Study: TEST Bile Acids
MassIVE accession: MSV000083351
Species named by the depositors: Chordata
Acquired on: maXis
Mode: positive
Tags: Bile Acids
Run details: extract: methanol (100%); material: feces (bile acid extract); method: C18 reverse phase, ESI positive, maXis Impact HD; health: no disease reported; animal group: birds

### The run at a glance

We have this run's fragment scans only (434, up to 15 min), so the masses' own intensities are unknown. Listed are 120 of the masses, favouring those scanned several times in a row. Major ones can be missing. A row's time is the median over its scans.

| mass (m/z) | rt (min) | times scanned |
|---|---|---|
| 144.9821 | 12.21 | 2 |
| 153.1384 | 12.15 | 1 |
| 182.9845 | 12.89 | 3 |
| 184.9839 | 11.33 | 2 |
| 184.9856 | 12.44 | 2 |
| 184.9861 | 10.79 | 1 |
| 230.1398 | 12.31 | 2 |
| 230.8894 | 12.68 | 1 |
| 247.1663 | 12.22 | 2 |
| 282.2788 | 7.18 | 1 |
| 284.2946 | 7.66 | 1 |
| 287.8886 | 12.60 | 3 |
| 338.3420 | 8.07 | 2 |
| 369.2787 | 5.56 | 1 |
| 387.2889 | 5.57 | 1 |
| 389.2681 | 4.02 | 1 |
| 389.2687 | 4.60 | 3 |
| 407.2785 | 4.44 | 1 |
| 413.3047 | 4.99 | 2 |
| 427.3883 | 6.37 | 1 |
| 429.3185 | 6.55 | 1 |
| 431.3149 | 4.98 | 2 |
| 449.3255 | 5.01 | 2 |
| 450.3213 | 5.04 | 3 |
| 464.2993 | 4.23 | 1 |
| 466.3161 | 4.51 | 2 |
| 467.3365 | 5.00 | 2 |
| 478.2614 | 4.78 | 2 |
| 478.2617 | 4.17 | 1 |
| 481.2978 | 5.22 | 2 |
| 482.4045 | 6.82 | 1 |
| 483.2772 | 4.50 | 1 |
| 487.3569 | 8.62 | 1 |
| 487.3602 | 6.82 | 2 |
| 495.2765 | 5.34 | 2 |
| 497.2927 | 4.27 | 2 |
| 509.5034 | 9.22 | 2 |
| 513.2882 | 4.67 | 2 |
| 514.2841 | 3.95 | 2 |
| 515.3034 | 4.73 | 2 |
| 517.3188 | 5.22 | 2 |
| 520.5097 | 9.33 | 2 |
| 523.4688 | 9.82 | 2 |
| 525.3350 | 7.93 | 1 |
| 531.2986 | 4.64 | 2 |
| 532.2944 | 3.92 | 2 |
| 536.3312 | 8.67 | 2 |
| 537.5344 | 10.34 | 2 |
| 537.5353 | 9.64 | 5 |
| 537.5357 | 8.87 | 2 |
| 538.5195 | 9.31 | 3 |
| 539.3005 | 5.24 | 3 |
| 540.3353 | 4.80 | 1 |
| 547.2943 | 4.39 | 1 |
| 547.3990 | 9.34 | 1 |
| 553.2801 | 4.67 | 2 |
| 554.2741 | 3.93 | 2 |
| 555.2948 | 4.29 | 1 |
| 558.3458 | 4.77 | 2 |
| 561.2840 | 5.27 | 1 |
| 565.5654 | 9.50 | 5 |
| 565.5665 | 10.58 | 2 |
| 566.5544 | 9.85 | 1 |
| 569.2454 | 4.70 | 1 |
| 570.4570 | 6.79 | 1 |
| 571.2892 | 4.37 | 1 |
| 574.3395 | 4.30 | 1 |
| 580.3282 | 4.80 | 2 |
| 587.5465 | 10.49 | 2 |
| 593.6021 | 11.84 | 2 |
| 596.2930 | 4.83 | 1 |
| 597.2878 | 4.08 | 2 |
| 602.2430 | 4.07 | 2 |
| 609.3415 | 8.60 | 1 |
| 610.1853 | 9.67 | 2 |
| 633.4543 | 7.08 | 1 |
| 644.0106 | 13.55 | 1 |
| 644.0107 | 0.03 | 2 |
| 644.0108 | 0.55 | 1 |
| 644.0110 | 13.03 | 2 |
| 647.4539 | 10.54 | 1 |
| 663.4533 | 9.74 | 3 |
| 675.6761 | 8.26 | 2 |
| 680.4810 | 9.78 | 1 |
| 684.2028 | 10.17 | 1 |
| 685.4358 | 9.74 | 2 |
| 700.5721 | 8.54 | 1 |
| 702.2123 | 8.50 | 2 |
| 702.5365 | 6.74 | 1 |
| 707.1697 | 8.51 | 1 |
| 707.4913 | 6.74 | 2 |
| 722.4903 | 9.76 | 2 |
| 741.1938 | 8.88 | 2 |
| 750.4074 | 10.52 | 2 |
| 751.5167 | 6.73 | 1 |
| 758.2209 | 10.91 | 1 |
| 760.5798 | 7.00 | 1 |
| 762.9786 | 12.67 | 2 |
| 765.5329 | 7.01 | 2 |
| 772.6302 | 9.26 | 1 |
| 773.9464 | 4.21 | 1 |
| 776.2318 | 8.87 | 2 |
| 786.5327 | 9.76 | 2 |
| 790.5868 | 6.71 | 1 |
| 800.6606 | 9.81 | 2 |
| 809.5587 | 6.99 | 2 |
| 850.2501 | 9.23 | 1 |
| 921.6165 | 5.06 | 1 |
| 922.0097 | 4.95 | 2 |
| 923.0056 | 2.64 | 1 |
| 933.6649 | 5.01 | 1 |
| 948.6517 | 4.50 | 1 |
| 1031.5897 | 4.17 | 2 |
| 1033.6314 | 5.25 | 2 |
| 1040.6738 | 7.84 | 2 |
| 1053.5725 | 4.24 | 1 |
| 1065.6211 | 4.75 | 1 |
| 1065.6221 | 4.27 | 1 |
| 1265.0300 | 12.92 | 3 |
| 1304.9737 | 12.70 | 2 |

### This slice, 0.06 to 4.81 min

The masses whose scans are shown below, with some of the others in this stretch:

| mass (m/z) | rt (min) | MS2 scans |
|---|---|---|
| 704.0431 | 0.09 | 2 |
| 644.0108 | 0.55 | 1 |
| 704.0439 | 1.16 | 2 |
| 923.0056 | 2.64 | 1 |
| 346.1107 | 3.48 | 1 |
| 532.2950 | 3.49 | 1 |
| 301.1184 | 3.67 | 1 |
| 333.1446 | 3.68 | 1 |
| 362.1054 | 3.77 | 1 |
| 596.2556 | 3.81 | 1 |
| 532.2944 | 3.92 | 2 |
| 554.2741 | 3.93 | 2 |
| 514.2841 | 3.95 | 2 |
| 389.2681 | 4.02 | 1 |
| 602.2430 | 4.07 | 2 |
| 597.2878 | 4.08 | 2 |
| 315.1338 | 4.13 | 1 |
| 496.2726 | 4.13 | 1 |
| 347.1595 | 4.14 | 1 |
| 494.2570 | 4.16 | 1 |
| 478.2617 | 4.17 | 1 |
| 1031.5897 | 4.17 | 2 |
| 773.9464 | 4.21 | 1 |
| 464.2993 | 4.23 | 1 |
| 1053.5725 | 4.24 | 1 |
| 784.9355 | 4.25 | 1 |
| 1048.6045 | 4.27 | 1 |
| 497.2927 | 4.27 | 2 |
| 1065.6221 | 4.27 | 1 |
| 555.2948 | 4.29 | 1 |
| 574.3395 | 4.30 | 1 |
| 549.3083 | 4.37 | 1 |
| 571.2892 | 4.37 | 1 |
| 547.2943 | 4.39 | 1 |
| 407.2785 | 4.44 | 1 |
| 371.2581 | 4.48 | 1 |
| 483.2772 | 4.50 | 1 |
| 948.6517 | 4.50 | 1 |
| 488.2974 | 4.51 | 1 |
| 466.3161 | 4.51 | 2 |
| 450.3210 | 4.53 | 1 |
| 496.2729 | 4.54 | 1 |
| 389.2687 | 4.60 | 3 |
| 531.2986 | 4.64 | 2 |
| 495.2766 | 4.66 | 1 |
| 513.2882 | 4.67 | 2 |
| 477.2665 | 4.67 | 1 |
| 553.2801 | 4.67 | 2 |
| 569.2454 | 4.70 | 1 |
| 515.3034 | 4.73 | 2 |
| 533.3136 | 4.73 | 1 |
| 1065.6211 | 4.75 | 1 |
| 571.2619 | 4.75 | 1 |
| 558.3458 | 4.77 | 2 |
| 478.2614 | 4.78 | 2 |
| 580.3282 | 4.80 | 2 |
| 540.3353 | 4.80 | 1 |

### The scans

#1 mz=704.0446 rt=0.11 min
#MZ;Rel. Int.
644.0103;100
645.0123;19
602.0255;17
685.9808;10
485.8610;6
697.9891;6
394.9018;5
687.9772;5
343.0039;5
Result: No confident match or formula.

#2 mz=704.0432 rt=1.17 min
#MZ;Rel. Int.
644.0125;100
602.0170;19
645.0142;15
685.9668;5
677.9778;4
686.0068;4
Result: Ranked ion formulas (unconfirmed): C19H22ClF3N3O20+ 0.89. The first would be C19H21ClF3N3O20 as [M+H]+.

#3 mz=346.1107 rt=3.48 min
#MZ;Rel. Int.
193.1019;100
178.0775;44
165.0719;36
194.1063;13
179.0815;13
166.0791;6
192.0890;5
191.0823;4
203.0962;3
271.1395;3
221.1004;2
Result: Tentative composition C18H20NO4S+.
Peak assignments: 193.1019 = C15H13+; 178.0775 = C14H10+•

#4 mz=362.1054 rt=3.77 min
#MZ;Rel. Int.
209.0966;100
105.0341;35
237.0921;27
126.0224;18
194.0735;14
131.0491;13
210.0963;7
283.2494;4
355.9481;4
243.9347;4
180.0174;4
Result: Likely 2-[2-(3-benzoylphenyl)propanoylamino]ethanesulfonic acid, CC(C(=O)NCCS(=O)(=O)O)c1cccc(C(=O)c2ccccc2)c1 (C18H19NO5S, [M+H]+).
Structure candidates for C18H19NO5S [M+H]+, most likely first: 2-[2-(3-benzoylphenyl)propanoylamino]ethanesulfonic acid, CC(C(=O)NCCS(=O)(=O)O)c1cccc(C(=O)c2ccccc2)c1, p=82%; not listed, p=18%
Peak assignments: 209.0966 = C15H13O+ (*C(C)c1cccc(C(=O)c2ccccc2)c1); 194.0735 = C14H10O+•; 131.0491 = C9H7O+; 126.0224 = C2H8NO3S+; 105.0341 = C7H5O+ benzoyl

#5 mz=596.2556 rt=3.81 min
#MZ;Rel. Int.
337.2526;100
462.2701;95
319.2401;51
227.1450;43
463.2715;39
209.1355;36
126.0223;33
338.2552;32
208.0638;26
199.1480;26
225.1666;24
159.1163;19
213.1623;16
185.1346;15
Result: Tentatively 3-Sulfocholyltaurine, CC(CCC(=O)NCCS(=O)(=O)O)C1CCC2C3C(O)CC4CC(OS(=O)(=O)O)CCC4(C)C3CC(O)C12C or a related isomer (C26H45NO10S2, [M+H]+).
Structure candidates for C26H45NO10S2 [M+H]+, most likely first: 3-Sulfocholyltaurine, CC(CCC(=O)NCCS(=O)(=O)O)C1CCC2C3C(O)CC4CC(OS(=O)(=O)O)CCC4(C)C3CC(O)C12C, p=40%; CC(CCC(=O)NCCS(=O)(=O)O)C1CCC2C3C(OS(=O)(=O)O)CC4CC(O)CCC4(C)C3CC(O)C12C, p=13%; CC(CCC(=O)NCCS(=O)(=O)O)C1CCC2C3C(OS(=O)(=O)O)C(O)C4CC(O)CCC4(C)C3CCC12C, p=6%; not listed, p=41%
Peak assignments: 337.2526 = C24H33O+; 225.1666 = C14H25S+; 209.1355 = C13H21S+; 208.0638 = C7H14NO4S+; 199.1480 = C15H19+; 159.1163 = C12H15+; 126.0223 = C2H8NO3S+

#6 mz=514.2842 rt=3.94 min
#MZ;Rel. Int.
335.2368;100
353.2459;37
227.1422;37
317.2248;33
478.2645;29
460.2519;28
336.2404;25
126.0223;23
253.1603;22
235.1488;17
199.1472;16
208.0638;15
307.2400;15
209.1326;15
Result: Likely 7-oxo-taurodeoxycholate, CC(CCC(=O)NCCS(=O)(=O)O)C1CCC2C3C(=O)CC4CC(O)CCC4(C)C3CC(O)C12C (C26H43NO7S, [M+H]+). Likely class: Steroids and steroid derivatives.
Structure candidates for C26H43NO7S [M+H]+, most likely first: 7-oxo-taurodeoxycholate, CC(CCC(=O)NCCS(=O)(=O)O)C1CCC2C3C(=O)CC4CC(O)CCC4(C)C3CC(O)C12C, p=70%; not listed, p=30%
Peak assignments: 460.2519 = C26H38NO4S+; 335.2368 = C24H31O+; 235.1488 = C18H19+; 227.1422 = C16H19O+; 209.1326 = C16H17+; 208.0638 = C7H14NO4S+ (*C(C)CCC(=O)NCCS(=O)(=O)O); 199.1472 = C15H19+; 126.0223 = C2H8NO3S+

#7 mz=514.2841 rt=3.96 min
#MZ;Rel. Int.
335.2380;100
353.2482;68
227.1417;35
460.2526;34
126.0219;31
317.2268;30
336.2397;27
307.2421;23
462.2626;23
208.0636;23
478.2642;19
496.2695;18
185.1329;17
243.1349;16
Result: Composition C26H44NO7S+; not identified further.

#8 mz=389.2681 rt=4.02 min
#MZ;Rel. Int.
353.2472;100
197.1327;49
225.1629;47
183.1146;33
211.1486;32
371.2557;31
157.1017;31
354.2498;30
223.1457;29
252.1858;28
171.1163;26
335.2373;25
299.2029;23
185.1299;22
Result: Ranked ion formulas (unconfirmed): C24H37O4+ 0.93. If C24H37O4+: assigned product ions: 353.2472 C24H33O2+, 335.2373 C24H31O+, 225.1629 C17H21+, 211.1486 C16H19+, 197.1327 C15H17+, 171.1163 C13H15+, 157.1017 C12H13+. Losses from the precursor: 2 H2O to 353.2472, 3 H2O to 335.2373.

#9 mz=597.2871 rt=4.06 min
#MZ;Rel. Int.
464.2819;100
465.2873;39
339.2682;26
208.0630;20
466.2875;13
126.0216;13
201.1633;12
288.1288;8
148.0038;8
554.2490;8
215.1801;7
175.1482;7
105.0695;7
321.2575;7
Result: Composition C26H49N2O9S2+; not identified further.

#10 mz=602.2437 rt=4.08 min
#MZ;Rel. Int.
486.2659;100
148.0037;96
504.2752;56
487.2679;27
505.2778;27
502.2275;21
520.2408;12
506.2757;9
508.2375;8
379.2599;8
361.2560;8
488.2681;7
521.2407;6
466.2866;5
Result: Level 2: C26H45NO9S2 | [M+Na]+ | C1(C(C)CCC(=O)NCCS(=O)(=O)O)CCC2C3CCC4CC(OS(=O)(=O)O)CCC4(C)C3CC(O)C12C Could also be CC(CCC(=O)NCCS(=O)(=O)O)C1CCC2C3C(O)CC4CC(OS(=O)(=O)O)CCC4(C)C3CCC12C.
Peak assignments: 504.2752 = C26H43NNaO5S+; 486.2659 = C22H41NNaO9+; 361.2560 = C23H37OS+

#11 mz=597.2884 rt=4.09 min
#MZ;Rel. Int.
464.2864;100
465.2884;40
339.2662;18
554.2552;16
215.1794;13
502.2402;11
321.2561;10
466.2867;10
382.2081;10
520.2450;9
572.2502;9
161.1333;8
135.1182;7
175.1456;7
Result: Appears at about the same time as scan 10, and the two masses fit one molecule, C26H45NO9S2, as [M+Na]+ there and [M+NH4]+ here. Going by this scan only: Tentatively Taurochenodeoxycholic acid 3-sulfate, CC(CCC(=O)NCCS(=O)(=O)O)C1CCC2C3C(O)CC4CC(OS(=O)(=O)O)CCC4(C)C3CCC12C or a related isomer (C26H45NO9S2, [M+NH4]+).
Structure candidates for C26H45NO9S2 [M+NH4]+, most likely first: Taurochenodeoxycholic acid 3-sulfate, CC(CCC(=O)NCCS(=O)(=O)O)C1CCC2C3C(O)CC4CC(OS(=O)(=O)O)CCC4(C)C3CCC12C, p=50%; not listed, p=50%
Peak assignments: 502.2402 = C25H42O6S2+•; 321.2561 = C16H37N2O2S+; 215.1794 = C16H23+; 161.1333 = C12H17+

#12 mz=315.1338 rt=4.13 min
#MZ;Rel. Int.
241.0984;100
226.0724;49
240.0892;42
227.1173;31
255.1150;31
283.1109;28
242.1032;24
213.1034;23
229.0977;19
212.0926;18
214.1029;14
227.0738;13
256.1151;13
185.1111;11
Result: Tentative composition C17H19N2O4+. The call may need more than this one scan.

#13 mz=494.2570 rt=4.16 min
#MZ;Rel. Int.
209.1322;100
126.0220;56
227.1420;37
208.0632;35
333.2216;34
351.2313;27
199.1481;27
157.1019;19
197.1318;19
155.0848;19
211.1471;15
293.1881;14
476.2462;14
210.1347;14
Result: Tentative composition C26H40NO6S+.
Peak assignments: 476.2462 = C26H38NO5S+; 351.2313 = C24H31O2+; 333.2216 = C24H29O+; 227.1420 = C16H19O+; 211.1471 = C16H19+; 209.1322 = C16H17+; 208.0632 = C7H14NO4S+; 199.1481 = C15H19+; 197.1318 = C15H17+; 157.1019 = C12H13+; 155.0848 = C12H11+; 126.0220 = C2H8NO3S+

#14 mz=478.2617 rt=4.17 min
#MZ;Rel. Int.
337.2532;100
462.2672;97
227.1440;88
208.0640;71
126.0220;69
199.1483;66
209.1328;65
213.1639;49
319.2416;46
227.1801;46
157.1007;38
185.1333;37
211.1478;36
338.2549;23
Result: Tentatively CC(CCC(=O)NCCS(=O)(=O)O)C1CCC2C3C(O)CC4CC(=O)CCC4(C)C3CC(O)C12C or a related isomer (C26H43NO7S, [M+H-2H2O]+).
Peak assignments: 337.2532 = C24H33O+; 319.2416 = C24H31+; 227.1801 = C17H23+; 213.1639 = C16H21+; 211.1478 = C16H19+; 209.1328 = C16H17+; 208.0640 = C7H14NO4S+; 199.1483 = C15H19+; 185.1333 = C14H17+; 157.1007 = C12H13+; 126.0220 = C2H8NO3S+

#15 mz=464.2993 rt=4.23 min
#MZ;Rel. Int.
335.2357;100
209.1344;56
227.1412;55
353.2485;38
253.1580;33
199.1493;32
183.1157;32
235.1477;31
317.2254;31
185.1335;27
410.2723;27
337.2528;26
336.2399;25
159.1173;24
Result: Composition C26H42NO6+; not identified further. This scan alone may not settle the call.

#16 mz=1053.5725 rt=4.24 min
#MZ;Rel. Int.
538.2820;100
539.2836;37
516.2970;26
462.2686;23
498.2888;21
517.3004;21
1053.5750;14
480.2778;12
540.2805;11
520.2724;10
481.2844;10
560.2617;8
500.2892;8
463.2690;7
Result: Composition C52H90N2NaO14S2+; not identified further. Some main peaks are unassigned, so the spectrum may be mixed.

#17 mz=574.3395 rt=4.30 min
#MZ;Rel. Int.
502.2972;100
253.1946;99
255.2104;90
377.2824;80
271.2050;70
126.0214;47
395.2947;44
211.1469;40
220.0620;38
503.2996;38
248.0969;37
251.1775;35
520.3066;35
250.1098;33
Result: [M+H]+ of C29H51NO8S; probably CC(CCC(O)C(C)C(=O)NCCS(=O)(=O)O)C1CCC2C3C(O)CC4CC(O)CCC4(C)C3CC(O)C12C or a near isomer. Likely class: Steroids and steroid derivatives.
Peak assignments: 502.2972 = C29H44NO4S+; 395.2947 = C27H39O2+; 377.2824 = C27H37O+; 271.2050 = C19H27O+; 255.2104 = C19H27+; 253.1946 = C19H25+; 250.1098 = C10H20NO4S+; 126.0214 = C2H8NO3S+

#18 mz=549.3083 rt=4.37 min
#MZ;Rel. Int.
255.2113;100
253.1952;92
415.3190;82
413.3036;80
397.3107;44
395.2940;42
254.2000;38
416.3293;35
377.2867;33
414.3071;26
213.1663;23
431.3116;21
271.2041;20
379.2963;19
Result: Ion C27H49O9S+, likely [M+H]+ of C27H48O9S; structure open.

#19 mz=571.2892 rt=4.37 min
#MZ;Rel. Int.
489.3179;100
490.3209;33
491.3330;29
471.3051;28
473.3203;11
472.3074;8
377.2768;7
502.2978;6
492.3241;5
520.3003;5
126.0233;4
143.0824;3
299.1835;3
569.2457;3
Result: Comes out with scan 18, and together they fit one molecule, C27H48O9S, as [M+H]+ there and [M+Na]+ here. So this ion is probably C27H48NaO9S+.
Structure candidates for C27H48O9S [M+Na]+, most likely first: 5beta-scymnol sulfate, CC(CCC(O)C(CO)COS(=O)(=O)O)C1CCC2C3C(O)CC4CC(O)CCC4(C)C3CC(O)C12C, p=26%; not listed, p=74%
Peak assignments: 491.3330 = C27H48NaO6+; 489.3179 = C27H46NaO6+

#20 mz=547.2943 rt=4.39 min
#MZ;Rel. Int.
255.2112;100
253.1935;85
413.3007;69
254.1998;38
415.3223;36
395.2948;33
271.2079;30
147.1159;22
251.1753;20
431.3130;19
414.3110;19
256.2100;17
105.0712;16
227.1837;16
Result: Ion C27H47O9S+, likely [M+H]+ of C27H46O9S; structure open.

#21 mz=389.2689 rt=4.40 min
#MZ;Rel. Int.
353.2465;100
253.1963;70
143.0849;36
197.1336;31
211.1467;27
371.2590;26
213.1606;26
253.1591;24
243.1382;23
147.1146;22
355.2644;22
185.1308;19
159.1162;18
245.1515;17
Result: Composition C24H37O4+; not identified further.

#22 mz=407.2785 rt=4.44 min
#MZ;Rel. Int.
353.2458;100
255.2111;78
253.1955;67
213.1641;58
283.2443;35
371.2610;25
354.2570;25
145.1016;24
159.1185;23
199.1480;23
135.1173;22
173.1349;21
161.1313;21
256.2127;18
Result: Composition C24H39O5+; not identified further.

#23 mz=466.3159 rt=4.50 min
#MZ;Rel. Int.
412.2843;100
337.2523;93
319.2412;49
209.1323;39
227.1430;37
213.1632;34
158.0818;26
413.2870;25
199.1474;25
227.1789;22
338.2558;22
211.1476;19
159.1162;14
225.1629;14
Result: Neutral formula C26H43NO6 ([M+H]+); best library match glycocholic acid, SMILES CC(CCC(=O)NCC(=O)O)C1CCC2C3C(O)CC4CC(O)CCC4(C)C3CC(O)C12C.
Peak assignments: 412.2843 = C26H38NO3+; 337.2523 = C24H33O+; 319.2412 = C24H31+; 227.1789 = C17H23+; 227.1430 = C16H19O+; 225.1629 = C17H21+; 213.1632 = C16H21+; 211.1476 = C16H19+; 209.1323 = C16H17+; 199.1474 = C15H19+; 159.1162 = C12H15+; 158.0818 = C7H12NO3+ (*C(C)CCC(=O)NCC(=O)O)

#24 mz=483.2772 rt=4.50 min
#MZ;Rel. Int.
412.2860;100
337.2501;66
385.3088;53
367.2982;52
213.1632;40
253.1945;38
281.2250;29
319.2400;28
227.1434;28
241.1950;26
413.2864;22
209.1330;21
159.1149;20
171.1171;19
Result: Composition C26H43O6S+; not identified further. This scan alone may not settle the call.

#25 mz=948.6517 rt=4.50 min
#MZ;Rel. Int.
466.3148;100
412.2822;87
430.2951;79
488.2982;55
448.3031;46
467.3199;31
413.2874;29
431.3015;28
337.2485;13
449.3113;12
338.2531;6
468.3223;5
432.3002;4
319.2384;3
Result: Elutes with scan 23, and together they fit one molecule, C26H43NO6, as [M+H]+ there and [2M+NH4]+ here. Likely glycocholic acid, CC(CCC(=O)NCC(=O)O)C1CCC2C3C(O)CC4CC(O)CCC4(C)C3CC(O)C12C (C26H43NO6, [2M+NH4]+). This ion alone may not settle the call.
Peak assignments: 466.3148 = C26H44NO6+; 449.3113 = C23H45O8+; 431.3015 = C23H43O7+; 430.2951 = C26H40NO4+; 412.2822 = C23H40O6+•; 337.2485 = C19H33N2O3+

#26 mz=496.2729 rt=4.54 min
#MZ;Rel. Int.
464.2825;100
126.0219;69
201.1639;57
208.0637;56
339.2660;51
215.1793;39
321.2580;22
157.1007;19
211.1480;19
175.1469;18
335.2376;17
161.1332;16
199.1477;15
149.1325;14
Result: Composition C26H42NO6S+; not identified further.
Structure candidates for C26H41NO6S [M+H]+, most likely first: CC(=CCC(=O)NCCS(=O)(=O)O)C1CCC2C3C(O)CC4CC(=O)CCC4(C)C3CCC12C, p=11%; CC(CCC(=O)NCCS(=O)(=O)O)C1CCC2C3CCC4CC(=O)CCC4(C)C3=CC(O)C12C (in silico), p=3%; not listed, p=86%
Peak assignments: 335.2376 = C24H31O+; 321.2580 = C24H33+; 215.1793 = C16H23+; 211.1480 = C16H19+; 208.0637 = C7H14NO4S+; 201.1639 = C15H21+; 199.1477 = C15H19+; 161.1332 = C12H17+; 157.1007 = C12H13+; 149.1325 = C11H17+; 126.0219 = C2H8NO3S+

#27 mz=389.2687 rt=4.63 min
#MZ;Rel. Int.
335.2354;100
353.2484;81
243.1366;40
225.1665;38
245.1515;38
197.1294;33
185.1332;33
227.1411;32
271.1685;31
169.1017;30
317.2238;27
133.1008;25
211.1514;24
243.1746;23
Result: Composition C24H37O4+; not identified further.

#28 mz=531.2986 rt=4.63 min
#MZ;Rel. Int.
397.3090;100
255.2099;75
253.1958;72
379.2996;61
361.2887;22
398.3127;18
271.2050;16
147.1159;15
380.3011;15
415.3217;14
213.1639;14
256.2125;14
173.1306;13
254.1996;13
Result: Composition C27H47O8S+; not identified further.

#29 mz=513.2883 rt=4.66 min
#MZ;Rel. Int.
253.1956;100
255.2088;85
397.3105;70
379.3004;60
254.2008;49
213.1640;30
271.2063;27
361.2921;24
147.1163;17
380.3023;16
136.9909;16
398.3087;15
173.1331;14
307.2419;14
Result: Composition C27H45O7S+; not identified further. This ion alone may not settle the call.

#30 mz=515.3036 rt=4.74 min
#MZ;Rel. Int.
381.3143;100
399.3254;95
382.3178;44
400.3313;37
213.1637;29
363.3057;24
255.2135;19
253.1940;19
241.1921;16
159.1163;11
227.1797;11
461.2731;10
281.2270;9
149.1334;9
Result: Tentative composition C27H47O7S+. This ion alone may not settle the call.

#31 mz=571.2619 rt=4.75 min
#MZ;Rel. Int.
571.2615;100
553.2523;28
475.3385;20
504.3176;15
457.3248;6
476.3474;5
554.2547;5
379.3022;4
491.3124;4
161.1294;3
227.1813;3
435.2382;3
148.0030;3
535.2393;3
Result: Tentative composition C28H40N2NaO9+.

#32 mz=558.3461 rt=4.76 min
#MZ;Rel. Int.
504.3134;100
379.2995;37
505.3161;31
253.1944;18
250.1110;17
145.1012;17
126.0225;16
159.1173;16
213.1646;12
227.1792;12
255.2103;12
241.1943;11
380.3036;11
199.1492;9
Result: Tentatively CC(CCCC(C)C1CCC2C3C(O)CC4CC(O)CCC4(C)C3CC(O)C12C)C(=O)NCCS(=O)(=O)O or a related isomer (C29H51NO7S, [M+H]+). Likely class: Steroids and steroid derivatives.
Structure candidates for C29H51NO7S [M+H]+, most likely first: CC(CCCC(C)C1CCC2C3C(O)CC4CC(O)CCC4(C)C3CC(O)C12C)C(=O)NCCS(=O)(=O)O, p=27%; CC(CCCC(C)C1C(O)CC2C3C(O)CC4CC(O)CCC4(C)C3CCC21C)C(=O)NCCS(=O)(=O)O (in silico), p=6%; CC(CCCC(C)C1CCC2C3C(O)CC4CC(O)CC(O)C4(C)C3CCC12C)C(=O)NCCS(=O)(=O)O, p=5%; not listed, p=62%
Peak assignments: 504.3134 = C29H46NO4S+; 379.2995 = C27H39O+; 255.2103 = C19H27+; 253.1944 = C19H25+; 250.1110 = C10H20NO4S+; 241.1943 = C18H25+; 227.1792 = C17H23+; 213.1646 = C16H21+; 159.1173 = C12H15+; 145.1012 = C11H13+; 126.0225 = C2H8NO3S+

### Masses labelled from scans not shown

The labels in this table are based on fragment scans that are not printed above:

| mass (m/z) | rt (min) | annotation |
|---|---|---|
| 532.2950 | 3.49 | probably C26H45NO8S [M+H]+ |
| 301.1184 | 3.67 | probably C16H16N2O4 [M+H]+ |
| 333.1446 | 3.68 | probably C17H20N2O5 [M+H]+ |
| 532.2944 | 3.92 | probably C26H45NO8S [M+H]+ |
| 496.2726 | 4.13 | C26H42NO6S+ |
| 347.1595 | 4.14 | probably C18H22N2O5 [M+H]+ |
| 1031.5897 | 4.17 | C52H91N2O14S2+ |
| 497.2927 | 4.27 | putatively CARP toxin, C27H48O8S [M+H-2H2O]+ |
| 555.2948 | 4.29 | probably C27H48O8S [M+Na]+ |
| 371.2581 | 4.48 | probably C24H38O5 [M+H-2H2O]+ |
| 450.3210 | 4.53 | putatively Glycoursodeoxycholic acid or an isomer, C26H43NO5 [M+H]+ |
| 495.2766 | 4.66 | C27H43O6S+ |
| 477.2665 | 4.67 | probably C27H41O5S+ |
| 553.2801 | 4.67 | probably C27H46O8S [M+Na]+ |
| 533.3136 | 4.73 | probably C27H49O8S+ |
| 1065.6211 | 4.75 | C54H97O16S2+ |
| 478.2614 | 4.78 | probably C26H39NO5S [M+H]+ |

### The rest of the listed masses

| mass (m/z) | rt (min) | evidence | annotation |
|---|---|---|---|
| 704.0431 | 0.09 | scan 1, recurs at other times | unknown (perhaps background, or a peak's tail) |
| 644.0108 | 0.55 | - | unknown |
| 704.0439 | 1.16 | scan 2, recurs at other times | unknown (perhaps background, or a peak's tail) |
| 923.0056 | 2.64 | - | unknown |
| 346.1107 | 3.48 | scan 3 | tentatively C18H20NO4S+ |
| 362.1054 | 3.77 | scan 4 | likely 2-[2-(3-benzoylphenyl)propanoylamino]ethanesulfonic acid, C18H19NO5S [M+H]+ |
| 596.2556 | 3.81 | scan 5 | tentatively 3-Sulfocholyltaurine or an isomer, C26H45NO10S2 [M+H]+ |
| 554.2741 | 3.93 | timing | probably [M+Na]+ of the molecule that gives 532.2944 (C26H45NO8S) |
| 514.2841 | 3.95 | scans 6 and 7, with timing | likely 7-oxo-taurodeoxycholate, C26H43NO7S [M+H]+, though it may just be [M+H-H2O]+ of the molecule that gives 532.2944 (C26H45NO8S) |
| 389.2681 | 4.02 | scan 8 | unknown |
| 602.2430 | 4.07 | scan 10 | putatively CC(CCC(=O)NCCS(=O)(=O)O)C1CCC2C3CCC4CC(OS(=O)(=O)O)CCC4(C)C3CC(O)C12C or an isomer, C26H45NO9S2 [M+Na]+ |
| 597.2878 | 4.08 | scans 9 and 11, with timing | tentatively Taurochenodeoxycholic acid 3-sulfate or an isomer, C26H45NO9S2 [M+NH4]+, though it may just be [M+NH4]+ of the molecule that gives 602.2430 (C26H45NO9S2) |
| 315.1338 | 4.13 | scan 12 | tentatively C17H19N2O4+ |
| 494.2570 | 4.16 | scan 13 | tentatively C26H40NO6S+ |
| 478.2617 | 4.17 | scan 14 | tentatively CC(CCC(=O)NCCS(=O)(=O)O)C1CCC2C3C(O)CC4CC(=O)CCC4(C)C3CC(O)C12C or an isomer, C26H43NO7S [M+H-2H2O]+ |
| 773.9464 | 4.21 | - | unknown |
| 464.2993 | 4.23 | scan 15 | probably C26H42NO6+ |
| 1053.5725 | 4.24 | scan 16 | probably C52H90N2NaO14S2+ (the spectrum may be mixed) |
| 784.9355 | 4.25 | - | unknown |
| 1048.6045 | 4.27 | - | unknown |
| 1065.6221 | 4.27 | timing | probably [2M+H]+ of the molecule that gives 497.2927 (putatively CARP toxin) |
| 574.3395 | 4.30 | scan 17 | likely CC(CCC(O)C(C)C(=O)NCCS(=O)(=O)O)C1CCC2C3C(O)CC4CC(O)CCC4(C)C3CC(O)C12C or an isomer, C29H51NO8S [M+H]+ |
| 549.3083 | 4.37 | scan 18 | probably C27H48O9S [M+H]+ |
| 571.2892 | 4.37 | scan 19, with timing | probably [M+Na]+ of the molecule that gives 549.3083 (C27H48O9S) |
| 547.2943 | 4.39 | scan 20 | probably C27H46O9S [M+H]+ |
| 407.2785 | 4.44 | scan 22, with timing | probably [M+H]+ of the molecule that gives 371.2581 (C24H38O5) |
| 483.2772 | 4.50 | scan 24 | probably C26H43O6S+ |
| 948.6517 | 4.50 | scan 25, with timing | probably [2M+NH4]+ of the molecule that gives 466.3161 (putatively glycocholic acid) |
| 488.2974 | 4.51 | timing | probably [M+Na]+ of the molecule that gives 466.3161 (putatively glycocholic acid) |
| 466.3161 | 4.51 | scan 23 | putatively glycocholic acid, C26H43NO6 [M+H]+ |
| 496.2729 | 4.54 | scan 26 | C26H42NO6S+ |
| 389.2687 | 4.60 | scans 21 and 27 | probably C24H37O4+ |
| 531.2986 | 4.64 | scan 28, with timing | probably [M+H]+ of the molecule that gives 553.2801 (C27H46O8S) |
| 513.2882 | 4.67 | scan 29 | probably C27H45O7S+ |
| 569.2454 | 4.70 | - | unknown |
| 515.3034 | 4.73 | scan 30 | tentatively C27H47O7S+ |
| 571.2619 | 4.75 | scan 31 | tentatively C28H40N2NaO9+ |
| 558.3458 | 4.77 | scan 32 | tentatively CC(CCCC(C)C1CCC2C3C(O)CC4CC(O)CCC4(C)C3CC(O)C12C)C(=O)NCCS(=O)(=O)O or an isomer, C29H51NO7S [M+H]+ |
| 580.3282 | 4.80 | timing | probably [M+Na]+ of the molecule that gives 558.3458 (C29H51NO7S) |
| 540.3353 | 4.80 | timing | probably [M+H-H2O]+ of the molecule that gives 558.3458 (C29H51NO7S) |

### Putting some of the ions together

- At 3.92 min, 2 masses probably come from one molecule, C26H45NO8S: 532.2944 [M+H]+ and 554.2741 [M+Na]+.
- At 4.27 min, 2 masses probably come from one molecule, putatively CARP toxin (C27H48O8S): 497.2927 [M+H-2H2O]+ and 1065.6221 [2M+H]+.
- At 4.37 min, 2 masses probably come from one molecule, C27H48O9S: 549.3083 [M+H]+ and 571.2892 [M+Na]+.
- At 4.48 min, 2 masses probably come from one molecule, C24H38O5: 371.2581 [M+H-2H2O]+ and 407.2785 [M+H]+.
- At 4.51 min, 3 masses probably come from one molecule, putatively glycocholic acid (C26H43NO6): 466.3161 [M+H]+, 488.2974 [M+Na]+ and 948.6517 [2M+NH4]+.
- At 4.67 min, 2 masses probably come from one molecule, C27H46O8S: 553.2801 [M+Na]+ and 531.2986 [M+H]+.
- At 4.77 min, 3 masses probably come from one molecule, tentatively CC(CCCC(C)C1CCC2C3C(O)CC4CC(O)CCC4(C)C3CC(O)C12C)C(=O)NCCS(=O)(=O)O or an isomer (C29H51NO7S): 558.3458 [M+H]+, 580.3282 [M+Na]+ and 540.3353 [M+H-H2O]+.